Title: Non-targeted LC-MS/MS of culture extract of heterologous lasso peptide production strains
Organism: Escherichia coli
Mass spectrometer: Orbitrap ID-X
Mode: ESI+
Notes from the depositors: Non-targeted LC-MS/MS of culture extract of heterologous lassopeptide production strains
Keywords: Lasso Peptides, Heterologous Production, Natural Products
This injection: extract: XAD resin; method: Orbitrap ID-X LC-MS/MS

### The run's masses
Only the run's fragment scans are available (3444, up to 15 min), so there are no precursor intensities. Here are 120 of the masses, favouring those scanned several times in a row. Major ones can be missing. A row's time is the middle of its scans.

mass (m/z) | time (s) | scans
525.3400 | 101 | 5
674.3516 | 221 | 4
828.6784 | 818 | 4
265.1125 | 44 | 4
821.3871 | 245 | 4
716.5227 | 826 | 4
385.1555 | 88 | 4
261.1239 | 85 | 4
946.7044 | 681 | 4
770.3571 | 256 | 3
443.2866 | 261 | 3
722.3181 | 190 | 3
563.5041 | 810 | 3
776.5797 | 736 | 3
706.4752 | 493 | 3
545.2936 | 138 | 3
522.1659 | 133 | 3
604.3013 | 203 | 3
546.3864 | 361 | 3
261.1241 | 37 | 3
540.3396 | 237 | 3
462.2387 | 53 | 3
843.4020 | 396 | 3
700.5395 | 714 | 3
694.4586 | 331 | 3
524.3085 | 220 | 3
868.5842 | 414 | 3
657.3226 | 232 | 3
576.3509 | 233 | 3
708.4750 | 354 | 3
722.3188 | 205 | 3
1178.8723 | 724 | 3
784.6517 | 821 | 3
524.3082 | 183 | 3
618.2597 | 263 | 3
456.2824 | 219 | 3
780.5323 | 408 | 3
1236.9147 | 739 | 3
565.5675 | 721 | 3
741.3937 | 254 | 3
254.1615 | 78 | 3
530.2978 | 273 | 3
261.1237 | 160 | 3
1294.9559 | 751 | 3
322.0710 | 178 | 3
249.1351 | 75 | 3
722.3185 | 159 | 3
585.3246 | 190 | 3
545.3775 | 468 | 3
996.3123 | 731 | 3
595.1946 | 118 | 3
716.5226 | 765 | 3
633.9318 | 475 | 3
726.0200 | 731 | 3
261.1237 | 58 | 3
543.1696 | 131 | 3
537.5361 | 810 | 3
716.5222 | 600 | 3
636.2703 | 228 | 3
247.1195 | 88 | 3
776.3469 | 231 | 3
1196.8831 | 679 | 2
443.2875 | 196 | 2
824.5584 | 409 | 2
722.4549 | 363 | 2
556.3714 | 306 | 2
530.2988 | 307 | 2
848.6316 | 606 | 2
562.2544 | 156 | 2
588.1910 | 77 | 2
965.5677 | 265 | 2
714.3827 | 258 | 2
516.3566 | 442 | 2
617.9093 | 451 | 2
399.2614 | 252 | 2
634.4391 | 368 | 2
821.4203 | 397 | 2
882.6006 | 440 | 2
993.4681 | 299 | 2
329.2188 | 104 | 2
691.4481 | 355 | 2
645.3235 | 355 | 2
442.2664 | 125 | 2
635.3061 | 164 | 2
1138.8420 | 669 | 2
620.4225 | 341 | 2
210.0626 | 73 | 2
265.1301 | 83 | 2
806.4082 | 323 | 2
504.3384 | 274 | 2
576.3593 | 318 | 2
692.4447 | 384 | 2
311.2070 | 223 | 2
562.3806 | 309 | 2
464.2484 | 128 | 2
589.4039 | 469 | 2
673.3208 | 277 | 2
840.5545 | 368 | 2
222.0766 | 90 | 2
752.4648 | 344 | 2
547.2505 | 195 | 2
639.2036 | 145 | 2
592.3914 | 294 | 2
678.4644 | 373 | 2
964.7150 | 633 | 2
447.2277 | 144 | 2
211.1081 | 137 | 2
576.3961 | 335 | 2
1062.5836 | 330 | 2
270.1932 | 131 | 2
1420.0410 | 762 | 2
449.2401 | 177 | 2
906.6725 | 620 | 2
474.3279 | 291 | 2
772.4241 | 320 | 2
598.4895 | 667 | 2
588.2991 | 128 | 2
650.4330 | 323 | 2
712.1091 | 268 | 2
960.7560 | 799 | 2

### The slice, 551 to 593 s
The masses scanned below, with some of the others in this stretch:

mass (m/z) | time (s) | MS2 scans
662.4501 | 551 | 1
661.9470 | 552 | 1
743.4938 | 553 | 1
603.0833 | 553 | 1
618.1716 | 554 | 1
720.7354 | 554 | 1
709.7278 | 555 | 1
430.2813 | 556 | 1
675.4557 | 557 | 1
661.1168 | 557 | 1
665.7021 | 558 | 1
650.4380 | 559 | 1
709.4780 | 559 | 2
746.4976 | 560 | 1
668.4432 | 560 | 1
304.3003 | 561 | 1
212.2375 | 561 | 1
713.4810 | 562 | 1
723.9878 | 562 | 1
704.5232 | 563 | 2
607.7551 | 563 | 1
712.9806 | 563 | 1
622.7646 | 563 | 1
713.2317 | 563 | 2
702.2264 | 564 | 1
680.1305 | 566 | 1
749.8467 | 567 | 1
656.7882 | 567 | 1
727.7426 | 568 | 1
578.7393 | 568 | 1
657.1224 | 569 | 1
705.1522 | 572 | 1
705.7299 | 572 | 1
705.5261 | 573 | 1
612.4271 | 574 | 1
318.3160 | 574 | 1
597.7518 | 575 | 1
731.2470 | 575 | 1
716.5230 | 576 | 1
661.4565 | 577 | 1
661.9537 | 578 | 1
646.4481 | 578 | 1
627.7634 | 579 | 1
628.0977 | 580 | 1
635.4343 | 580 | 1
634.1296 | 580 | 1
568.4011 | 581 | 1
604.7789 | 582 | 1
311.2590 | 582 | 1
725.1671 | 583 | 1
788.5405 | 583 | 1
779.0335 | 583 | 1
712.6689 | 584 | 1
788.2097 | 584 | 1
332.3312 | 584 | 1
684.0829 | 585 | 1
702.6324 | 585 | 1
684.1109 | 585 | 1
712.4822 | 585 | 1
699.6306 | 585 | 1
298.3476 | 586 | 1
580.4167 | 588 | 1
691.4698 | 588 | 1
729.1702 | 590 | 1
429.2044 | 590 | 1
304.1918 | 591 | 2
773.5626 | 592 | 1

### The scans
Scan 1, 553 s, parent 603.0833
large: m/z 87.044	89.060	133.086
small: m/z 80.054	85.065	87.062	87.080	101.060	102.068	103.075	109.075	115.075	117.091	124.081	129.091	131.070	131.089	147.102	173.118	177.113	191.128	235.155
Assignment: Formula C23H22O19 ([M+H]+), rings plus double bonds: 13. No structure assigned.
Annotated peaks: m/z 147.102 C7H15O3+; m/z 129.091 C7H13O2+; m/z 103.075 C5H11O2+; m/z 101.060 C5H9O2+; m/z 89.060 C4H9O2+; m/z 87.044 C4H7O2+; m/z 85.065 C5H9O+

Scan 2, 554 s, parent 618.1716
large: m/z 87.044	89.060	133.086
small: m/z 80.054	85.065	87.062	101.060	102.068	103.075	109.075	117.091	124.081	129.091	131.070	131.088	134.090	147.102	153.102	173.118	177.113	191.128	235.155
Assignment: Fragments with one fitting formula: 147.102 C7H15O3+, 129.091 C7H13O2+, 109.075 C6H9N2+, 103.075 C5H11O2+, 101.060 C5H9O2+, 89.060 C4H9O2+, 87.044 C4H7O2+, 85.065 C5H9O+. Possible markers: 89.060 (polyethylene glycol unit).

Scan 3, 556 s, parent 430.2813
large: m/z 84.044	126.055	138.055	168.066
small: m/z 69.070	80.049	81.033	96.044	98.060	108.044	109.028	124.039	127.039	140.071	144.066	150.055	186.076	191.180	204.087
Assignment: The ion is C22H40NO7+. Confidence 0.99. Class: Organooxygen compounds.
Ranked candidates for C22H41NO8 [M+H-H2O]+: CCCCCCCCCCCC(O)CC(=O)OC1C(O)C(CO)OC(O)C1NC(C)=O 0.09; none of these 0.91
Annotated peaks: m/z 186.076 C8H12NO4+; m/z 168.066 C8H10NO3+; m/z 144.066 C6H10NO3+; m/z 138.055 C7H8NO2+; m/z 126.055 C6H8NO2+; m/z 124.039 C6H6NO2+; m/z 109.028 C6H5O2+; m/z 108.044 C6H6NO+; m/z 98.060 C5H8NO+; m/z 84.044 C4H6NO+

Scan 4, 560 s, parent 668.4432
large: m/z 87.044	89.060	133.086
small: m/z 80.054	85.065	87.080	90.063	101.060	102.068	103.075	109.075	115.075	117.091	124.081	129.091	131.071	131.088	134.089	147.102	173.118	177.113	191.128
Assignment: Best ion formula, uncertain: C29H66NO15+. Another ion of the same compound would help confirm this. Confidence 0.82.
Annotated peaks: m/z 191.128 C9H19O4+; m/z 177.113 C8H17O4+; m/z 147.102 C7H15O3+; m/z 131.071 C6H11O3+; m/z 129.091 C7H13O2+; m/z 103.075 C5H11O2+; m/z 101.060 C5H9O2+; m/z 89.060 C4H9O2+; m/z 87.044 C4H7O2+; m/z 85.065 C5H9O+

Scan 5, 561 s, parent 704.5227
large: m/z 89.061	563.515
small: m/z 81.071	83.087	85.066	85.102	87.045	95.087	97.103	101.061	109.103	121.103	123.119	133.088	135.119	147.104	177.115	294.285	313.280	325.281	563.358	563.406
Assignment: Ion C38H75NO8P+, likely [M+H]+ of C38H74NO8P; structure open. Confidence 0.82. Class: Glycerophospholipids.
Ranked candidates for C38H74NO8P [M+H]+: CCCCCCCCCCCCCCCC(=O)OCC(COP(=O)(O)OCCN)OC(=O)CCCCCCCC1CC1CCCCCC 0.11; CCCCCCCCCCCCCCCC(=O)OC(COC(=O)CCCCCCCC1CC1CCCCCC)COP(=O)(O)OCCN 0.05; none of these 0.84
Annotated peaks: m/z 563.515 C33H72O4P+

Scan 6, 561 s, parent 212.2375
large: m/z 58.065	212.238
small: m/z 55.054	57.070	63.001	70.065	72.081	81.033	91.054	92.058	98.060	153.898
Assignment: The ion is C14H30N+. Confidence 0.98.
Annotated peaks: m/z 212.238 precursor; m/z 70.065 C4H8N+; m/z 58.065 C3H8N+; m/z 57.070 C4H9+; m/z 55.054 C4H7+

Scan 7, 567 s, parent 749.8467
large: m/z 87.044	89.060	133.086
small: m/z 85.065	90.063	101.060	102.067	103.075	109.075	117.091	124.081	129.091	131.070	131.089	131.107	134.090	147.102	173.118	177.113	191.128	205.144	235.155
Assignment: Fragments with one fitting formula: 173.118 C9H17O3+, 147.102 C7H15O3+, 129.091 C7H13O2+, 117.091 C6H13O2+, 109.075 C6H9N2+, 103.075 C5H11O2+, 101.060 C5H9O2+, 89.060 C4H9O2+, 87.044 C4H7O2+, 85.065 C5H9O+. Possible markers: 89.060 (polyethylene glycol unit).

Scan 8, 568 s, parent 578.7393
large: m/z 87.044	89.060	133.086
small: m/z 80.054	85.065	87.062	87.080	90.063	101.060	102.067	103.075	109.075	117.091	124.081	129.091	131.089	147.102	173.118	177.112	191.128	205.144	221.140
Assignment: Fragments with one fitting formula: 147.102 C7H15O3+, 129.091 C7H13O2+, 109.075 C6H9N2+, 103.075 C5H11O2+, 101.060 C5H9O2+, 89.060 C4H9O2+, 87.044 C4H7O2+. Possible markers: 89.060 (polyethylene glycol unit).

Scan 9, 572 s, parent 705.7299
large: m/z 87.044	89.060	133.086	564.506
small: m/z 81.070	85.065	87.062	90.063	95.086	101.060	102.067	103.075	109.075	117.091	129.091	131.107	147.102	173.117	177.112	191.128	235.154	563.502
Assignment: Fragments with one fitting formula: 147.102 C7H15O3+, 129.091 C7H13O2+, 103.075 C5H11O2+, 101.060 C5H9O2+, 95.086 C7H11+, 89.060 C4H9O2+, 87.044 C4H7O2+, 81.070 C6H9+. Possible markers: 89.060 (polyethylene glycol unit).

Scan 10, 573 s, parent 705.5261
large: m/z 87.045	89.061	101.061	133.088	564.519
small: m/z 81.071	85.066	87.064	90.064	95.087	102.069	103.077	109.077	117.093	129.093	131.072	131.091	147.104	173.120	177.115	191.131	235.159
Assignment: Best ion formula, uncertain: C38H75NO8P+. What was isolated is the M+1 isotope of that ion.

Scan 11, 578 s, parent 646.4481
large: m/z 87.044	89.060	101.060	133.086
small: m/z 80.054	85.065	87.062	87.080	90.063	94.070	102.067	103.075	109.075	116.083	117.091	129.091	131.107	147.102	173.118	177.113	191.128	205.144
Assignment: Fragments with one fitting formula: 147.102 C7H15O3+, 129.091 C7H13O2+, 103.075 C5H11O2+, 101.060 C5H9O2+, 89.060 C4H9O2+, 87.044 C4H7O2+, 85.065 C5H9O+. Possible markers: 89.060 (polyethylene glycol unit).

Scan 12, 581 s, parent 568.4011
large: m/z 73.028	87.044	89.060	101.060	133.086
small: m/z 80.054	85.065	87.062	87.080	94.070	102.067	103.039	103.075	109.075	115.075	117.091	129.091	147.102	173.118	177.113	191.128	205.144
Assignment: Fragments with one fitting formula: 147.102 C7H15O3+, 129.091 C7H13O2+, 115.075 C6H11O2+, 109.075 C6H9N2+, 103.075 C5H11O2+, 101.060 C5H9O2+, 89.060 C4H9O2+, 87.044 C4H7O2+, 73.028 C3H5O2+. Possible markers: 89.060 (polyethylene glycol unit).

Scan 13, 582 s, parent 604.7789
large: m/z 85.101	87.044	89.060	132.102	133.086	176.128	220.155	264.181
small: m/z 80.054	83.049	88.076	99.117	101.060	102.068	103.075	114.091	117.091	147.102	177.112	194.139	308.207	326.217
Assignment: Fragments with one fitting formula: 147.102 C7H15O3+, 132.102 C6H14NO2+, 117.091 C6H13O2+, 114.091 C6H12NO+, 103.075 C5H11O2+, 101.060 C5H9O2+, 99.117 C7H15+, 89.060 C4H9O2+, 88.076 C4H10NO+, 87.044 C4H7O2+, 85.101 C6H13+, 83.049 C5H7O+. Possible markers: 89.060 (polyethylene glycol unit).

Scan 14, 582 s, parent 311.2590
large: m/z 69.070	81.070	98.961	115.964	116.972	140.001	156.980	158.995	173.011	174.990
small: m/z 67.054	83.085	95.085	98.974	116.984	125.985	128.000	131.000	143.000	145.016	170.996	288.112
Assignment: The ion is C19H35O3+. A better scan would help confirm this. Some main peaks are unassigned, so the spectrum may be mixed.

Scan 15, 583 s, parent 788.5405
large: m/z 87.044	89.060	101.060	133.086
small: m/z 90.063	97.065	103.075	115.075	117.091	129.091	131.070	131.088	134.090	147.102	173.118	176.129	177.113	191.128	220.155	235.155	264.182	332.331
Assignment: Fragments with one fitting formula: 173.118 C9H17O3+, 147.102 C7H15O3+, 129.091 C7H13O2+, 117.091 C6H13O2+, 115.075 C6H11O2+, 103.075 C5H11O2+, 101.060 C5H9O2+, 97.065 C6H9O+, 89.060 C4H9O2+, 87.044 C4H7O2+. Possible markers: 89.060 (polyethylene glycol unit).

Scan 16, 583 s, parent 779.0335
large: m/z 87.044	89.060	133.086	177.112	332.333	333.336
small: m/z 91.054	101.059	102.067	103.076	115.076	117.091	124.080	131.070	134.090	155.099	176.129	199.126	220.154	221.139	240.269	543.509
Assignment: Fragments with one fitting formula: 131.070 C6H11O3+, 117.091 C6H13O2+, 115.076 C6H11O2+, 103.076 C5H11O2+, 91.054 C7H7+, 89.060 C4H9O2+, 87.044 C4H7O2+. Possible markers: 89.060 (polyethylene glycol unit).

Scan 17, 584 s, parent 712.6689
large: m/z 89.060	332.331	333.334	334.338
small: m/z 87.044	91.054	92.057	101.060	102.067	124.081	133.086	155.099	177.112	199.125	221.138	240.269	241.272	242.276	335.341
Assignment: Fragments with one fitting formula: 91.054 C7H7+, 89.060 C4H9O2+, 87.044 C4H7O2+. Possible markers: 89.060 (polyethylene glycol unit).

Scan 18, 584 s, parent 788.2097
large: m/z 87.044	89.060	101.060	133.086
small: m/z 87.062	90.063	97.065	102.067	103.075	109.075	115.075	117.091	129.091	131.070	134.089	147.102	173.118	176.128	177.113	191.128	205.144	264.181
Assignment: Fragments with one fitting formula: 173.118 C9H17O3+, 147.102 C7H15O3+, 131.070 C6H11O3+, 129.091 C7H13O2+, 117.091 C6H13O2+, 115.075 C6H11O2+, 109.075 C6H9N2+, 103.075 C5H11O2+, 101.060 C5H9O2+, 97.065 C6H9O+, 89.060 C4H9O2+, 87.044 C4H7O2+. Possible markers: 89.060 (polyethylene glycol unit).

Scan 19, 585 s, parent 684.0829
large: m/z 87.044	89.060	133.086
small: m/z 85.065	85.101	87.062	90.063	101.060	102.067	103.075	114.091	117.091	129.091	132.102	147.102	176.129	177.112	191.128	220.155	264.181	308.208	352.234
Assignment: Ranked ion formulas (unconfirmed): C30H22NO18+, score 0.54. If C30H22NO18+: assigned ions: 101.060 C5H9O2+, 89.060 C4H9O2+, 87.044 C4H7O2+, 85.065 C5H9O+.

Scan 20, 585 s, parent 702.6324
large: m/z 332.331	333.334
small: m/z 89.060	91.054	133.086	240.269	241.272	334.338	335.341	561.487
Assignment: Fragments with one fitting formula: 91.054 C7H7+, 89.060 C4H9O2+.

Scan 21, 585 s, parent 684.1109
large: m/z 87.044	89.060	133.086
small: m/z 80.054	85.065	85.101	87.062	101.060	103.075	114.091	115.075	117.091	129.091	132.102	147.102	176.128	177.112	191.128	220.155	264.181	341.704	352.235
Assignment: Ranked ion formulas (unconfirmed): C20H30NO25+, score 0.77. If C20H30NO25+: fragment formulas: 264.181 C12H26NO5+, 220.155 C10H22NO4+, 191.128 C9H19O4+, 177.112 C8H17O4+, 176.128 C8H18NO3+, 147.102 C7H15O3+, 132.102 C6H14NO2+, 129.091 C7H13O2+, 117.091 C6H13O2+, 115.075 C6H11O2+, 114.091 C6H12NO+, 103.075 C5H11O2+, 101.060 C5H9O2+, 89.060 C4H9O2+, 87.044 C4H7O2+, 85.101 C6H13+, 85.065 C5H9O+.

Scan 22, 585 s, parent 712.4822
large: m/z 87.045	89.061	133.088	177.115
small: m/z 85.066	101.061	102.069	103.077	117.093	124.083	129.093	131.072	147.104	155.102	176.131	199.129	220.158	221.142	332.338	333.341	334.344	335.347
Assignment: Best ion formula, uncertain: C33H71NNaO13+. Another ion of the same compound would help confirm this.

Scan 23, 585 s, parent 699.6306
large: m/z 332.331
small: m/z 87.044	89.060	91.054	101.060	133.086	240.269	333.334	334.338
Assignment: Fragments with one fitting formula: 91.054 C7H7+, 89.060 C4H9O2+.

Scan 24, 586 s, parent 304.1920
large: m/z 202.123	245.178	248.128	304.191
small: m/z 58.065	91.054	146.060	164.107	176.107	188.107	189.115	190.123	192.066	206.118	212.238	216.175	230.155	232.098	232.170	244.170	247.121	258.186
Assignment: The ion is C18H26NO3+. Confidence 1.00.
Annotated peaks: m/z 304.191 precursor; m/z 258.186 C17H24NO+ (loss of CH2O2); m/z 248.128 C14H18NO3+ (loss of C4H8); m/z 247.121 C14H17NO3+•; m/z 245.178 C16H23NO+•; m/z 244.170 C16H22NO+ (loss of C2H4O2); m/z 216.175 C15H22N+ (loss of C3H4O3); m/z 202.123 C13H16NO+; m/z 192.066 C10H10NO3+; m/z 189.115 C12H15NO+•; m/z 188.107 C12H14NO+; m/z 176.107 C11H14NO+; m/z 164.107 C10H14NO+; m/z 146.060 C9H8NO+; m/z 91.054 C7H7+

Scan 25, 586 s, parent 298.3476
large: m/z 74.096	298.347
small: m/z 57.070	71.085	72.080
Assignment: The ion is C20H44N+. Confidence 1.00. Class: Organonitrogen compounds.
Annotated peaks: m/z 298.347 precursor; m/z 74.096 C4H12N+; m/z 57.070 C4H9+

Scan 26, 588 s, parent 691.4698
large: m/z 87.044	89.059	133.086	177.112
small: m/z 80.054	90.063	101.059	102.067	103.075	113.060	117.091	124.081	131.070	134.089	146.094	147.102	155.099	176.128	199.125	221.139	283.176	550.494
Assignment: Fragments with one fitting formula: 89.059 C4H9O2+, 87.044 C4H7O2+. Possible markers: 89.059 (polyethylene glycol unit).

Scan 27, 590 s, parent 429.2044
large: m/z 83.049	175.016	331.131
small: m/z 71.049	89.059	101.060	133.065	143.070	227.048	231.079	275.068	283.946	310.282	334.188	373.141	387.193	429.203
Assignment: Losses from the precursor: C4H8 to 373.141. Ranked ion formulas (unconfirmed): C21H34O7P+, score 0.74; C26H30NaO4+, score 0.15. Top candidate: [M+H]+ of C21H33O7P. If C21H34O7P+: assigned ions: 387.193 C19H32O6P+, 373.141 C17H26O7P+, 331.131 C15H24O6P+, 275.068 C11H16O6P+, 231.079 C10H16O4P+, 175.016 C6H8O4P+, 143.070 C7H11O3+, 83.049 C5H7O+.

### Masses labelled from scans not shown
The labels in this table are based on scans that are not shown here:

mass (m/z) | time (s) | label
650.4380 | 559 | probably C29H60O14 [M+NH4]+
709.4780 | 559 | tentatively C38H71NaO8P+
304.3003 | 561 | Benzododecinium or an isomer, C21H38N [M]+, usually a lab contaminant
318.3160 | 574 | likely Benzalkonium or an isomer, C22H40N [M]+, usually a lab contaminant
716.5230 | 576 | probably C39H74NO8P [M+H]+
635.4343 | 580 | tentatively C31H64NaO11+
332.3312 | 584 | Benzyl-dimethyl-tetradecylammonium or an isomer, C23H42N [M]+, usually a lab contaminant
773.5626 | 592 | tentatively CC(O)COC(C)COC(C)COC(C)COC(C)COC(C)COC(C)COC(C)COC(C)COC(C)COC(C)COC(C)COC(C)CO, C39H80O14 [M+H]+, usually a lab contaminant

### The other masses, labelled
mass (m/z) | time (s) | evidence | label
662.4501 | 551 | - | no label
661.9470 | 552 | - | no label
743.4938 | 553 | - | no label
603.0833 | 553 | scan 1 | probably C23H22O19 [M+H]+
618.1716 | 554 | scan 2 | no label
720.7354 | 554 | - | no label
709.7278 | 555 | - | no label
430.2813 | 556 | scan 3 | C22H40NO7+
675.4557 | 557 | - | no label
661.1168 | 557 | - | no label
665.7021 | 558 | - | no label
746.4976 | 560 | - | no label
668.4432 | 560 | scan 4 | tentatively C29H66NO15+
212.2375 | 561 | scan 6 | C14H30N+
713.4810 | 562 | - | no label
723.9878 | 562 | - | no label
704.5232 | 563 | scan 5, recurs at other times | probably C38H74NO8P [M+H]+ (perhaps background, or a peak's tail)
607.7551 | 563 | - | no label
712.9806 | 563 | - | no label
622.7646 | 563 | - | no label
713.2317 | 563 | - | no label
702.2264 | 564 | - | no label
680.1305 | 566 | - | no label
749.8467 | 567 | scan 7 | no label
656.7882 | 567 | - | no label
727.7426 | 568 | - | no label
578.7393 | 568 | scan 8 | no label
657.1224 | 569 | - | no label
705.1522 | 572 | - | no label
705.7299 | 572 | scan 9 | no label
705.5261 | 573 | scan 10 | perhaps an isotope peak of C38H75NO8P+
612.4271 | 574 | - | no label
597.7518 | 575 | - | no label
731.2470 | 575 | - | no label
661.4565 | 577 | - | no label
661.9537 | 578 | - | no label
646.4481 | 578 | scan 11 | no label
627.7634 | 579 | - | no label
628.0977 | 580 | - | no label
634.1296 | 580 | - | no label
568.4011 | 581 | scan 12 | no label
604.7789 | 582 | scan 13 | no label
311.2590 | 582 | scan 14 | probably C19H35O3+ (the spectrum may be mixed)
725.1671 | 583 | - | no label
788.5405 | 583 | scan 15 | no label
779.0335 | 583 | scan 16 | no label
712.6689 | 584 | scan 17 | no label
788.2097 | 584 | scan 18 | no label
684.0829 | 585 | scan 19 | no label
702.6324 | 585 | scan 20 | no label
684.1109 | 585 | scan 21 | no label
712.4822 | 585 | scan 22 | tentatively C33H71NNaO13+
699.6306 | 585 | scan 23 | no label
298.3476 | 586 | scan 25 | C20H44N+
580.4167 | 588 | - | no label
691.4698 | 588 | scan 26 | no label
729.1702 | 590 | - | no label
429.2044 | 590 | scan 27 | no label
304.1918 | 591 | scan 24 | C18H26NO3+